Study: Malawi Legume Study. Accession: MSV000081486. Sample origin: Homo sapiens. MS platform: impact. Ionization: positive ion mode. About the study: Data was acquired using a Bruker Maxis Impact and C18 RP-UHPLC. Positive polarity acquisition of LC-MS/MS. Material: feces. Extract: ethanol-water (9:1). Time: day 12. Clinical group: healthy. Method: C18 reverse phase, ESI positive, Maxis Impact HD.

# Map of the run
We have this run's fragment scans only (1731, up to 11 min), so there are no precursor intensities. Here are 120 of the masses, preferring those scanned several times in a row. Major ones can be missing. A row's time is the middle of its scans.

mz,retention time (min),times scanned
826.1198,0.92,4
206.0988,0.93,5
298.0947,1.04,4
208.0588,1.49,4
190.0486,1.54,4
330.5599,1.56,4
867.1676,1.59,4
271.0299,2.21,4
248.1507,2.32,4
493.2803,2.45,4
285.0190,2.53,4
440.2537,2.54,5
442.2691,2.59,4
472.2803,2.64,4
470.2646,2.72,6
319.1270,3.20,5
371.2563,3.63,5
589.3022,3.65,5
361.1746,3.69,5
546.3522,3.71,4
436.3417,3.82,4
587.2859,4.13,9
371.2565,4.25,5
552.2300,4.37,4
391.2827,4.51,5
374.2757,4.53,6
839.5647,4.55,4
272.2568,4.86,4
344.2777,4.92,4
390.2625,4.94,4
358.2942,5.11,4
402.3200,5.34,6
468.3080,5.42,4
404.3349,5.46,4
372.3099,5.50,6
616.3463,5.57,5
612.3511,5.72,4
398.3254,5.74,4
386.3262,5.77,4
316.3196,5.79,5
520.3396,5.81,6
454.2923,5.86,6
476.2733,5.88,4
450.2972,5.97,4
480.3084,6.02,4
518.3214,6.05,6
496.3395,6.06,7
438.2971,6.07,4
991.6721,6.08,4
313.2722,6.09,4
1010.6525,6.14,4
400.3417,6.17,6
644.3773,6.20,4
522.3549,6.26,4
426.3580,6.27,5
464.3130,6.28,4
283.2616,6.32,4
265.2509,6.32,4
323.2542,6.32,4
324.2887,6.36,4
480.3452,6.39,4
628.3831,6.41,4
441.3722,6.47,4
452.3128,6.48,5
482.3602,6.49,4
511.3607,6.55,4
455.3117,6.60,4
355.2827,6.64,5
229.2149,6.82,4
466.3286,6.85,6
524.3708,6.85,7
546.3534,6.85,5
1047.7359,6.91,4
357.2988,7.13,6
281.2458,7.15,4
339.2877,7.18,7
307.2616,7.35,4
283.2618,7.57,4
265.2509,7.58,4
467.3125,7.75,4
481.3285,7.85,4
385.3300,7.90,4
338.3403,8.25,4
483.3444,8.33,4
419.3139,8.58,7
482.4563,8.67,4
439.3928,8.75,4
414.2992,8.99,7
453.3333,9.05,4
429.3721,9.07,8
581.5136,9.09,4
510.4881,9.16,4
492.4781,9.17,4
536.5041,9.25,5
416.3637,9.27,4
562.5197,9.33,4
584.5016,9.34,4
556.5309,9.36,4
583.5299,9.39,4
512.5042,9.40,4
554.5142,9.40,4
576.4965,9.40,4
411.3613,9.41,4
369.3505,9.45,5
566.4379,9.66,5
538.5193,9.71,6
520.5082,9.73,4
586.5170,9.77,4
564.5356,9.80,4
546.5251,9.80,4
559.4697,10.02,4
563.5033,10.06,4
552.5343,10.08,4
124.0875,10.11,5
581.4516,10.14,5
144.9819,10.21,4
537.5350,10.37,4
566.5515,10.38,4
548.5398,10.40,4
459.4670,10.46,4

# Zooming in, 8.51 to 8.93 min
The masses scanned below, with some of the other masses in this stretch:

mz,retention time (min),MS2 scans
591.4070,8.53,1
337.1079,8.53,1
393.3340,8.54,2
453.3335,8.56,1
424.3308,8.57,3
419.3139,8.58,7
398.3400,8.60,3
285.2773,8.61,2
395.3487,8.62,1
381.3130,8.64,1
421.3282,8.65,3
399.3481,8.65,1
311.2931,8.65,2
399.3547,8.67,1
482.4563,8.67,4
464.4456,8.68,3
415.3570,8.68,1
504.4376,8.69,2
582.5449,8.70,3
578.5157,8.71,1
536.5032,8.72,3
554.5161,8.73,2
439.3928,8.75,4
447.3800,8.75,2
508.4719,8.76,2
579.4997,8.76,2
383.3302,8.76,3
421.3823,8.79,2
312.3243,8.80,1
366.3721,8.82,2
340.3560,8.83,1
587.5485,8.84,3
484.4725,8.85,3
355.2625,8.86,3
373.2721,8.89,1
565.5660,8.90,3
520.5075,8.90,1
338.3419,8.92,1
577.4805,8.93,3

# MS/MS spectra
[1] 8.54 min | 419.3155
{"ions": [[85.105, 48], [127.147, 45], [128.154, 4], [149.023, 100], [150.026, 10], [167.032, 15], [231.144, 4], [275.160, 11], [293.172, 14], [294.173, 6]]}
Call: Likely formula C26H42O4 ([M+H]+, ion C26H43O4+). Estimated probability 0.84. Likely class: Benzene and substituted derivatives. This scan alone may not settle the call.
Peaks:
- m/z 127.147 C9H19+
- m/z 149.023 C8H5O3+
- m/z 293.172 C17H25O4+
Ranked candidates for C26H42O4 [M+H]+:
- Diisononyl phthalate, CC(C)CCCCCCOC(=O)c1ccccc1C(=O)OCCCCCCC(C)C 9%
- bis(4,5,5-trimethylhexyl) benzene-1,2-dicarboxylate, CC(CCCOC(=O)c1ccccc1C(=O)OCCCC(C)C(C)(C)C)C(C)(C)C 4%
- Octyl decyl phthalate, CCCCCCCCCCOC(=O)c1ccccc1C(=O)OCCCCCCCC 4%
- bis(4,5-dimethylheptyl) benzene-1,2-dicarboxylate, CCC(C)C(C)CCCOC(=O)c1ccccc1C(=O)OCCCC(C)C(C)CC 3%
- Dinonyl phthalate, CCCCCCCCCOC(=O)c1ccccc1C(=O)OCCCCCCCCC 3%
- none of these 77%

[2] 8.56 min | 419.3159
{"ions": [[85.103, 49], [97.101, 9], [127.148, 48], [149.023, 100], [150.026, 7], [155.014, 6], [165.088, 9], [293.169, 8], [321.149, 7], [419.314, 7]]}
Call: Likely formula C26H42O4 ([M+H]+, ion C26H43O4+). This scan alone may not settle the call. Estimated probability 0.84.
Peaks:
- m/z 97.101 C7H13+
- m/z 127.148 C9H19+
- m/z 149.023 C8H5O3+
- m/z 419.314 C26H43O4+ precursor
Ranked candidates for C26H42O4 [M+H]+:
- Diisononyl phthalate, CC(C)CCCCCCOC(=O)c1ccccc1C(=O)OCCCCCCC(C)C 9%
- bis(4,5,5-trimethylhexyl) benzene-1,2-dicarboxylate, CC(CCCOC(=O)c1ccccc1C(=O)OCCCC(C)C(C)(C)C)C(C)(C)C 4%
- Octyl decyl phthalate, CCCCCCCCCCOC(=O)c1ccccc1C(=O)OCCCCCCCC 4%
- bis(4,5-dimethylheptyl) benzene-1,2-dicarboxylate, CCC(C)C(C)CCCOC(=O)c1ccccc1C(=O)OCCCC(C)C(C)CC 3%
- Dinonyl phthalate, CCCCCCCCCOC(=O)c1ccccc1C(=O)OCCCCCCCCC 3%
- none of these 77%

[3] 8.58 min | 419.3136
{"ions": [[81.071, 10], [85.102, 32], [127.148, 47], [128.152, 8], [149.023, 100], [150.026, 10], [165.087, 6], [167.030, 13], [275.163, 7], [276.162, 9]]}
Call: Likely formula C26H42O4 ([M+H]+, ion C26H43O4+). This scan alone may not settle the call. Estimated probability 0.84.
Peaks:
- m/z 85.102 C6H13+
- m/z 127.148 C9H19+
- m/z 149.023 C8H5O3+
- m/z 275.163 C17H23O3+
Ranked candidates for C26H42O4 [M+H]+:
- Diisononyl phthalate, CC(C)CCCCCCOC(=O)c1ccccc1C(=O)OCCCCCCC(C)C 9%
- bis(4,5,5-trimethylhexyl) benzene-1,2-dicarboxylate, CC(CCCOC(=O)c1ccccc1C(=O)OCCCC(C)C(C)(C)C)C(C)(C)C 4%
- Octyl decyl phthalate, CCCCCCCCCCOC(=O)c1ccccc1C(=O)OCCCCCCCC 4%
- bis(4,5-dimethylheptyl) benzene-1,2-dicarboxylate, CCC(C)C(C)CCCOC(=O)c1ccccc1C(=O)OCCCC(C)C(C)CC 3%
- Dinonyl phthalate, CCCCCCCCCOC(=O)c1ccccc1C(=O)OCCCCCCCCC 3%
- none of these 77%

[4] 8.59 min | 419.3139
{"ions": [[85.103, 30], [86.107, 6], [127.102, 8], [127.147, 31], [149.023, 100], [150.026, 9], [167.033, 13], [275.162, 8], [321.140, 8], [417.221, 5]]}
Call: Likely formula C26H42O4 ([M+H]+, ion C26H43O4+). This scan alone may not settle the call. Estimated probability 0.84.
Peaks:
- m/z 127.147 C9H19+
- m/z 149.023 C8H5O3+
- m/z 167.033 C8H7O4+
- m/z 275.162 C17H23O3+
Ranked candidates for C26H42O4 [M+H]+:
- Diisononyl phthalate, CC(C)CCCCCCOC(=O)c1ccccc1C(=O)OCCCCCCC(C)C 9%
- bis(4,5,5-trimethylhexyl) benzene-1,2-dicarboxylate, CC(CCCOC(=O)c1ccccc1C(=O)OCCCC(C)C(C)(C)C)C(C)(C)C 4%
- Octyl decyl phthalate, CCCCCCCCCCOC(=O)c1ccccc1C(=O)OCCCCCCCC 4%
- bis(4,5-dimethylheptyl) benzene-1,2-dicarboxylate, CCC(C)C(C)CCCOC(=O)c1ccccc1C(=O)OCCCC(C)C(C)CC 3%
- Dinonyl phthalate, CCCCCCCCCOC(=O)c1ccccc1C(=O)OCCCCCCCCC 3%
- none of these 77%

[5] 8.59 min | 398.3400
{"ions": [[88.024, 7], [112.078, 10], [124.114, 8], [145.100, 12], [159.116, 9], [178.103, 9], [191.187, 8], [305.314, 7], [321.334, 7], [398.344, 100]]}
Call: Tentative composition C27H44NO+.

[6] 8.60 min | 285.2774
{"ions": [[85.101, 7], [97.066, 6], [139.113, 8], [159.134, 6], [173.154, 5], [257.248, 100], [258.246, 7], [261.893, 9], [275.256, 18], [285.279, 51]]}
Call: [M+H]+ of C18H36O2; a weak lead is ethyl hexadecanoate, CCCCCCCCCCCCCCCC(=O)OCC or something close to it. Estimated probability 0.56.
Peaks:
- m/z 85.101 C6H13+
- m/z 97.066 C6H9O+
- m/z 139.113 C9H15O+
- m/z 173.154 C10H21O2+
- m/z 257.248 C16H33O2+
- m/z 285.279 C18H37O2+ precursor

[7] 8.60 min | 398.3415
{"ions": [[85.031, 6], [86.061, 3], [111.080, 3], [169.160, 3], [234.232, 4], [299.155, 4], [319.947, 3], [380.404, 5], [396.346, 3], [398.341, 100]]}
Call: Tentative composition C27H44NO+. This scan alone may not settle the call.

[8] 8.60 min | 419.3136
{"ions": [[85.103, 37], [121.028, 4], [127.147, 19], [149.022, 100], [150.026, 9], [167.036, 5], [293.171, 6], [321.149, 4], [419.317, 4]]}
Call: Likely formula C26H42O4 ([M+H]+, ion C26H43O4+). This scan alone may not settle the call. Estimated probability 0.84.
Peaks:
- m/z 121.028 C7H5O2+
- m/z 127.147 C9H19+
- m/z 149.022 C8H5O3+
- m/z 419.317 C26H43O4+ precursor
Ranked candidates for C26H42O4 [M+H]+:
- Diisononyl phthalate, CC(C)CCCCCCOC(=O)c1ccccc1C(=O)OCCCCCCC(C)C 9%
- bis(4,5,5-trimethylhexyl) benzene-1,2-dicarboxylate, CC(CCCOC(=O)c1ccccc1C(=O)OCCCC(C)C(C)(C)C)C(C)(C)C 4%
- Octyl decyl phthalate, CCCCCCCCCCOC(=O)c1ccccc1C(=O)OCCCCCCCC 4%
- bis(4,5-dimethylheptyl) benzene-1,2-dicarboxylate, CCC(C)C(C)CCCOC(=O)c1ccccc1C(=O)OCCCC(C)C(C)CC 3%
- Dinonyl phthalate, CCCCCCCCCOC(=O)c1ccccc1C(=O)OCCCCCCCCC 3%
- none of these 77%

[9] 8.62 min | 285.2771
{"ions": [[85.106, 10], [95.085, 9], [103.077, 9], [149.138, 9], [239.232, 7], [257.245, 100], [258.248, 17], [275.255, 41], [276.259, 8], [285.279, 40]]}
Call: [M+H]+ of C18H36O2; a weak lead is ethyl hexadecanoate, CCCCCCCCCCCCCCCC(=O)OCC or something close to it. Estimated probability 0.56.
Peaks:
- m/z 95.085 C7H11+
- m/z 257.245 C16H33O2+
- m/z 285.279 C18H37O2+ precursor

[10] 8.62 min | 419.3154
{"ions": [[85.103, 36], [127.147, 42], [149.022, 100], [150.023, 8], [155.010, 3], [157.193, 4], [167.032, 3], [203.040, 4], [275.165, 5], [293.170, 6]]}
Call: Likely formula C26H42O4 ([M+H]+, ion C26H43O4+). Estimated probability 0.84. Likely class: Benzene and substituted derivatives. This scan alone may not settle the call.
Peaks:
- m/z 127.147 C9H19+
- m/z 149.022 C8H5O3+
- m/z 275.165 C17H23O3+
Ranked candidates for C26H42O4 [M+H]+:
- Diisononyl phthalate, CC(C)CCCCCCOC(=O)c1ccccc1C(=O)OCCCCCCC(C)C 9%
- bis(4,5,5-trimethylhexyl) benzene-1,2-dicarboxylate, CC(CCCOC(=O)c1ccccc1C(=O)OCCCC(C)C(C)(C)C)C(C)(C)C 4%
- Octyl decyl phthalate, CCCCCCCCCCOC(=O)c1ccccc1C(=O)OCCCCCCCC 4%
- bis(4,5-dimethylheptyl) benzene-1,2-dicarboxylate, CCC(C)C(C)CCCOC(=O)c1ccccc1C(=O)OCCCC(C)C(C)CC 3%
- Dinonyl phthalate, CCCCCCCCCOC(=O)c1ccccc1C(=O)OCCCCCCCCC 3%
- none of these 77%

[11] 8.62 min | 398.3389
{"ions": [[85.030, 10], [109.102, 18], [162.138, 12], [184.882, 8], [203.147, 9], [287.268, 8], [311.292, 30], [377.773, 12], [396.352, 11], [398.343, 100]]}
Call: Tentative composition C27H44NO+. This scan alone may not settle the call.

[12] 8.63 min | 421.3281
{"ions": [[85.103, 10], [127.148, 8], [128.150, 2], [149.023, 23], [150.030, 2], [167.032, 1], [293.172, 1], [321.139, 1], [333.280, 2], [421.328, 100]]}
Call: Tentative composition C26H45O4+. This scan alone may not settle the call. Estimated probability 0.81.
Peaks:
- m/z 127.148 C9H19+
- m/z 149.023 C8H5O3+
- m/z 293.172 C17H25O4+
- m/z 333.280 C22H37O2+
- m/z 421.328 C26H45O4+ precursor

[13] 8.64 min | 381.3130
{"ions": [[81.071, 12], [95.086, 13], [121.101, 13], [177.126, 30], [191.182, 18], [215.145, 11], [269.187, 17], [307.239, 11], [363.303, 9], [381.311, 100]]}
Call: Tentative composition C27H41O+.

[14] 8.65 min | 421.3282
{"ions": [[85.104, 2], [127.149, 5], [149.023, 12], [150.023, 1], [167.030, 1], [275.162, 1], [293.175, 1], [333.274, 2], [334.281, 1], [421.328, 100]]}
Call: Tentative composition C26H45O4+. This scan alone may not settle the call. Estimated probability 0.82.
Peaks:
- m/z 127.149 C9H19+
- m/z 149.023 C8H5O3+
- m/z 293.175 C17H25O4+
- m/z 421.328 C26H45O4+ precursor

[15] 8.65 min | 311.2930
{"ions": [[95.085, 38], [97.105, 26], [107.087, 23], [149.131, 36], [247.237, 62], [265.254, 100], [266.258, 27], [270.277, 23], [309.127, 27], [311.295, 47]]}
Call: Likely formula C20H38O2 ([M+H]+, ion C20H39O2+). Some main peaks are unassigned, so the spectrum may be mixed.

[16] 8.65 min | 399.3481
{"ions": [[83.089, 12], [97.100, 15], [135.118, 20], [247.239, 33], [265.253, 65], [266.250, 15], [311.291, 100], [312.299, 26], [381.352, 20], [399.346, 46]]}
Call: The ion is C24H47O4+. This scan alone may not settle the call.

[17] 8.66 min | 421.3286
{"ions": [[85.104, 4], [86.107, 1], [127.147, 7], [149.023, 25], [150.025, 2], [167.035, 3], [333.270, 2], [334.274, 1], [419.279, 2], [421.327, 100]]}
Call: Tentative composition C26H45O4+. This scan alone may not settle the call. Estimated probability 0.83.
Peaks:
- m/z 127.147 C9H19+
- m/z 149.023 C8H5O3+
- m/z 421.327 C26H45O4+ precursor

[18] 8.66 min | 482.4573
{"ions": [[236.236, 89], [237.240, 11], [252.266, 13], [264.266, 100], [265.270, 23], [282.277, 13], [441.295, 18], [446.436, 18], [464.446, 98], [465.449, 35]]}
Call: Tentatively the lipid Cer 30:1;O2 (C30H59NO3, [M+H]+). Estimated probability 0.61.
Peaks:
- m/z 236.236 C16H30N+
- m/z 252.266 C17H34N+
- m/z 264.266 C18H34N+
- m/z 282.277 C18H36NO+
- m/z 446.436 C30H56NO+
- m/z 464.446 C30H58NO2+

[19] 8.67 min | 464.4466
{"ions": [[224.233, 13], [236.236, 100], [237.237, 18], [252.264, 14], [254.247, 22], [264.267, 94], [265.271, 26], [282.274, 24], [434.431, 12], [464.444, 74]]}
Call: Elutes with scan 18, and the two masses fit one molecule, C30H59NO3, as [M+H]+ there and [M+H-H2O]+ here. So this ion is probably C30H58NO2+.
Peaks:
- m/z 236.236 C16H30N+
- m/z 254.247 C16H32NO+
- m/z 264.267 C18H34N+
- m/z 464.444 C30H58NO2+ precursor

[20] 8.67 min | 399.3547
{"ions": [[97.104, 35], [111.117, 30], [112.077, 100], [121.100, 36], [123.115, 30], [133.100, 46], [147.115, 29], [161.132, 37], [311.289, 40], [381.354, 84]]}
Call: Fragments with one fitting formula: 112.077 C6H10NO+, 111.117 C8H15+.

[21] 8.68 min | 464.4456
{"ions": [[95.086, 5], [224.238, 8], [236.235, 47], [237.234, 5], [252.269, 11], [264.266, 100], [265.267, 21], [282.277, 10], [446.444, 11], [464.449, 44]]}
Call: Appears at about the same time as scan 18, and the two masses fit one molecule, C30H59NO3, as [M+H]+ there and [M+H-H2O]+ here. That would make the ion C30H58NO2+.
Peaks:
- m/z 95.086 C7H11+
- m/z 224.238 C15H30N+
- m/z 236.235 C16H30N+
- m/z 252.269 C17H34N+
- m/z 264.266 C18H34N+
- m/z 282.277 C18H36NO+
- m/z 464.449 C30H58NO2+ precursor

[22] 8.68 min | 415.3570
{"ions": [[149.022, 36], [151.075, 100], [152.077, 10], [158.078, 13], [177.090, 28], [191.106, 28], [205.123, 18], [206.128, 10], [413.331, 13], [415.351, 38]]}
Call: Tentative composition C28H47O2+. This scan alone may not settle the call. Estimated probability 0.81.
Peaks:
- m/z 151.075 C9H11O2+
- m/z 177.090 C11H13O2+
- m/z 191.106 C12H15O2+
- m/z 205.123 C13H17O2+
Ranked candidates for C28H46O2 [M+H]+:
- CC(C)=CCCC(C)CCCC(C)CCCC1(C)CCc2cc(O)c(C)c(C)c2O1 10%
- CC(C)=CCCC(C)CCCC(C)CCCC1(C)CCc2c(C)c(O)cc(C)c2O1 9%
- CC(=CCCC(C)CCCC1(C)CCc2c(C)c(O)cc(C)c2O1)CCCC(C)C 9%
- CC(=CCCC(C)CCCC1(C)CCc2cc(O)c(C)c(C)c2O1)CCCC(C)C 7%
- CC(=CCCC1(C)CCc2cc(O)c(C)c(C)c2O1)CCCC(C)CCCC(C)C 7%
- none of these 58%

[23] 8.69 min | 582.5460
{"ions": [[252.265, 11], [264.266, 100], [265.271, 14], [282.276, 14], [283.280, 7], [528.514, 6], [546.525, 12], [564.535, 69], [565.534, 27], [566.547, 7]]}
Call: The ion is C36H72NO4+. This scan alone may not settle the call. Some main peaks are unassigned, so the spectrum may be mixed.

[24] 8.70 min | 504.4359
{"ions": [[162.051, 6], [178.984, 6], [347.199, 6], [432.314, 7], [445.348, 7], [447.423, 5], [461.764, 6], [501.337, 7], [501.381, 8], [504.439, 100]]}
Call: Comes out with scan 18, and the two masses fit one molecule, C30H59NO3, as [M+H]+ there and [M+Na]+ here. So this ion is probably C30H59NNaO3+.

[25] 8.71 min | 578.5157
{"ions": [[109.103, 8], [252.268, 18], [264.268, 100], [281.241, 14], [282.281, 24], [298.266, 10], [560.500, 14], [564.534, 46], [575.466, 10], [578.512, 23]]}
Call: The ion is C36H68NO4+. This scan alone may not settle the call. Estimated probability 0.92.
Peaks:
- m/z 252.268 C17H34N+
- m/z 264.268 C18H34N+
- m/z 282.281 C18H36NO+
- m/z 560.500 C36H66NO3+
- m/z 578.512 C36H68NO4+ precursor

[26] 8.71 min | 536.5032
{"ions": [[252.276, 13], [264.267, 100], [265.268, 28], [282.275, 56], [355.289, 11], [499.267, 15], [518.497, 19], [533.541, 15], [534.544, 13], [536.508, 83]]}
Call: Precursor loses H2O to 518.497.

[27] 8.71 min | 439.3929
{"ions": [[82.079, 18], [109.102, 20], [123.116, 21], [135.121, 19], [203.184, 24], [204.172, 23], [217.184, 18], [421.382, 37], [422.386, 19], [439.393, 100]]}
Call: The ion is C31H51O+. This scan alone may not settle the call.

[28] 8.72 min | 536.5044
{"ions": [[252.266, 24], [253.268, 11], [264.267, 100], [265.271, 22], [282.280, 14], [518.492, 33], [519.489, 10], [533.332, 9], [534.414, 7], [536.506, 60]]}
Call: Likely formula C34H65NO3 ([M+H]+, ion C34H66NO3+). Estimated probability 0.92. Likely class: Sphingolipids.
Peaks:
- m/z 252.266 C17H34N+
- m/z 264.267 C18H34N+
- m/z 282.280 C18H36NO+
- m/z 518.492 C34H64NO2+
- m/z 536.506 C34H66NO3+ precursor

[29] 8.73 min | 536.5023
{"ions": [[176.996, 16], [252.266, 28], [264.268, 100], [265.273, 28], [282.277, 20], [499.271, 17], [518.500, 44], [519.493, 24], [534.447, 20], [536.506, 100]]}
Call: Level 3: Cer 18:1;O2/16:1 | C34H65NO3 | [M+H]+. Double-bond positions are not determined.
Peaks:
- m/z 252.266 C17H34N+
- m/z 264.268 C18H34N+
- m/z 282.277 C18H36NO+
- m/z 536.506 C34H66NO3+ precursor

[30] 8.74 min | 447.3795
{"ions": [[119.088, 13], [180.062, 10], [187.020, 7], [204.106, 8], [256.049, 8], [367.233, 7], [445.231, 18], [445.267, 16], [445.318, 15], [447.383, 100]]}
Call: Tentative composition C29H51O3+. This scan alone may not settle the call.

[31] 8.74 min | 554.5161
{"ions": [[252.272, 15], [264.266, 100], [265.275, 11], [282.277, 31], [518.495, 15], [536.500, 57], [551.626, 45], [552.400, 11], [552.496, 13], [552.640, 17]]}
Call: Tentative composition C34H68NO4+. This scan alone may not settle the call. Estimated probability 0.86.
Peaks:
- m/z 264.266 C18H34N+
- m/z 282.277 C18H36NO+
- m/z 518.495 C34H64NO2+
- m/z 536.500 C34H66NO3+

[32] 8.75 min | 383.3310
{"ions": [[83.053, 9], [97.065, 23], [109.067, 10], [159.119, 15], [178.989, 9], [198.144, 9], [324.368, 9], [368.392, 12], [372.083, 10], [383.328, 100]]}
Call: Tentative composition C27H43O+. This scan alone may not settle the call.

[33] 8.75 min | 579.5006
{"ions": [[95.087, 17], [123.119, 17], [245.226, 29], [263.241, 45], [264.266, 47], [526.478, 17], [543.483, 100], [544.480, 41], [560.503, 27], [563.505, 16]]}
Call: The ion is C36H67O5+. This scan alone may not settle the call.

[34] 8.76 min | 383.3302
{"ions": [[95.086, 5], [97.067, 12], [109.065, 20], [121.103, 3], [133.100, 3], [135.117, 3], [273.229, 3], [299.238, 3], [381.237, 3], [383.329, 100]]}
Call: Tentative composition C27H43O+. This scan alone may not settle the call. Estimated probability 0.77.
Peaks:
- m/z 95.086 C7H11+
- m/z 109.065 C7H9O+
- m/z 133.100 C10H13+
- m/z 135.117 C10H15+
- m/z 299.238 C21H31O+
- m/z 383.329 C27H43O+ precursor

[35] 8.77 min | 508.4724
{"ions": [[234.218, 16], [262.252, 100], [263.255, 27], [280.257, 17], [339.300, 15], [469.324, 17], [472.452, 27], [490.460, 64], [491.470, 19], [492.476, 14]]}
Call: Probably Cer 32:2;O2, C32H61NO3, as [M+H]+. Estimated probability 0.74.
Peaks:
- m/z 262.252 C18H32N+
- m/z 472.452 C32H58NO+
- m/z 490.460 C32H60NO2+

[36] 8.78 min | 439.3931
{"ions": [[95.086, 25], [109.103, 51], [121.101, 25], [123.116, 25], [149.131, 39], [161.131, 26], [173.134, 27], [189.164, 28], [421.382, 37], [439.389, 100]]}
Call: Tentative composition C31H51O+. Estimated probability 0.80.
Peaks:
- m/z 95.086 C7H11+
- m/z 121.101 C9H13+
- m/z 123.116 C9H15+
- m/z 161.131 C12H17+
- m/z 189.164 C14H21+
- m/z 421.382 C31H49+
- m/z 439.389 C31H51O+ precursor
Ranked candidates for C31H50O [M+H]+:
- C=C(C)C(C)C=CC(C)C1CCC2(C)C3CCC4C(C)(C)C(O)CCC45CC35CCC12C 12%
- C=C(C)CC=CCC(C)C1CCC2(C)C3CCC4C(C)(C)C(O)CCC45CC35CCC12C 4%
- C=CC12CCC(C(C)C)C1C1CCC3C4(C)CCC(=O)C(C)(C)C4CCC3(C)C1(C)CC2 4%
- none of these 80%

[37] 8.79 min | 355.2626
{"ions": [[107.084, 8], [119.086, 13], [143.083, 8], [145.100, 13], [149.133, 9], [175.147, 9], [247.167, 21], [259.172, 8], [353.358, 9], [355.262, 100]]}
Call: Tentative composition C24H35O2+.

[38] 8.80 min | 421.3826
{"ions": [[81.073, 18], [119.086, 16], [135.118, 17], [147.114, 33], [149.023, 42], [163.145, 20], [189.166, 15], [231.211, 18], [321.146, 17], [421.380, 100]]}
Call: Tentative composition C31H49+. This ion alone may not settle the call.

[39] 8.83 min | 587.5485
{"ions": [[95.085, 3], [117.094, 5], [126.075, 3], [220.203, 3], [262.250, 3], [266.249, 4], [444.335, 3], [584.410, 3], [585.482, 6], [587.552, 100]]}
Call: Tentative composition C36H72N2NaO2+. This ion alone may not settle the call.

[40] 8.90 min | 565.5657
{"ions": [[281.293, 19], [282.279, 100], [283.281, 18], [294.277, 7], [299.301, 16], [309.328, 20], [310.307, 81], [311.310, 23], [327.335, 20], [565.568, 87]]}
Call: [M+H]+ of C36H72N2O2; probably N-[2-(hexadecanoylamino)ethyl]octadecanamide, CCCCCCCCCCCCCCCCCC(=O)NCCNC(=O)CCCCCCCCCCCCCCC or a near isomer. This scan alone may not settle the call. Estimated probability 0.74.
Peaks:
- m/z 281.293 C18H37N2+
- m/z 282.279 C18H36NO+
- m/z 294.277 C19H36NO+
- m/z 309.328 C20H41N2+
- m/z 327.335 C20H43N2O+
- m/z 565.568 C36H73N2O2+ precursor

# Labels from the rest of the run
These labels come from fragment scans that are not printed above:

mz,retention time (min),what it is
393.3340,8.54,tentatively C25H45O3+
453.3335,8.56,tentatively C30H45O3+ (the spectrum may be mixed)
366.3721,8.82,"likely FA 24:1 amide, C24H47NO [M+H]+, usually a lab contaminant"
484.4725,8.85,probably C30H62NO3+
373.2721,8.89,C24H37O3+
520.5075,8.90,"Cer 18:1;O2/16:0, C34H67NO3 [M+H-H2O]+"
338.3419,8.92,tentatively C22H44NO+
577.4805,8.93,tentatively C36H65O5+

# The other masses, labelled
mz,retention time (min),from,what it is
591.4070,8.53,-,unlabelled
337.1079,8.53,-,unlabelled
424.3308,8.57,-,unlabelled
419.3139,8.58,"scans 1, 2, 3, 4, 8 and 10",probably C26H42O4 [M+H]+
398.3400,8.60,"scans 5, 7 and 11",tentatively C27H44NO+
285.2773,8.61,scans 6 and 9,"tentatively ethyl hexadecanoate or an isomer, C18H36O2 [M+H]+"
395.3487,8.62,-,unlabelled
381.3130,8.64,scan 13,tentatively C27H41O+
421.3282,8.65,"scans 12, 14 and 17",tentatively C26H45O4+
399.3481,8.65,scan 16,probably C24H47O4+
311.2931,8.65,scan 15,probably C20H38O2 [M+H]+ (the spectrum may be mixed)
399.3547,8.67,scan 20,unlabelled
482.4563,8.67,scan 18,"tentatively Cer 30:1;O2, C30H59NO3 [M+H]+"
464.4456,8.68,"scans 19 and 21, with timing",probably [M+H-H2O]+ of the molecule that gives 482.4563 (tentatively Cer 30:1;O2)
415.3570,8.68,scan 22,tentatively C28H47O2+
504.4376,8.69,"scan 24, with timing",probably [M+Na]+ of the molecule that gives 482.4563 (tentatively Cer 30:1;O2)
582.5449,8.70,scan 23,probably C36H72NO4+ (the spectrum may be mixed)
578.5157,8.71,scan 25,probably C36H68NO4+
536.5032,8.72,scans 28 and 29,"Cer 18:1;O2/16:1, C34H65NO3 [M+H]+"
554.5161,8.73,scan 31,tentatively C34H68NO4+
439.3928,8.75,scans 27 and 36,probably C31H51O+
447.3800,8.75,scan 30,tentatively C29H51O3+
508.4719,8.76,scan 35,"likely Cer 32:2;O2, C32H61NO3 [M+H]+"
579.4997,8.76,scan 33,probably C36H67O5+
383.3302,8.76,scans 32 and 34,tentatively C27H43O+
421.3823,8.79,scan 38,tentatively C31H49+
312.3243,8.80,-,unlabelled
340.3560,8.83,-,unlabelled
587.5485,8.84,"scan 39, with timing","probably [M+Na]+ of the molecule that gives 565.5660 (likely N-[2-(hexadecanoylamino)ethyl]octadecanamide or an isomer), usually a lab contaminant"
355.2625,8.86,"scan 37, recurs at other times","tentatively C24H35O2+ (perhaps background, or a peak's tail)"
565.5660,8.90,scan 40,"likely N-[2-(hexadecanoylamino)ethyl]octadecanamide or an isomer, C36H72N2O2 [M+H]+, usually a lab contaminant"

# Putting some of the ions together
- At 8.67 min, 3 masses probably come from one molecule, tentatively Cer 30:1;O2 (C30H59NO3): 482.4563 [M+H]+, 504.4376 [M+Na]+ and 464.4456 [M+H-H2O]+.
- At 8.90 min, 2 masses probably come from one molecule, likely N-[2-(hexadecanoylamino)ethyl]octadecanamide or an isomer (C36H72N2O2), usually a lab contaminant: 565.5660 [M+H]+ and 587.5485 [M+Na]+.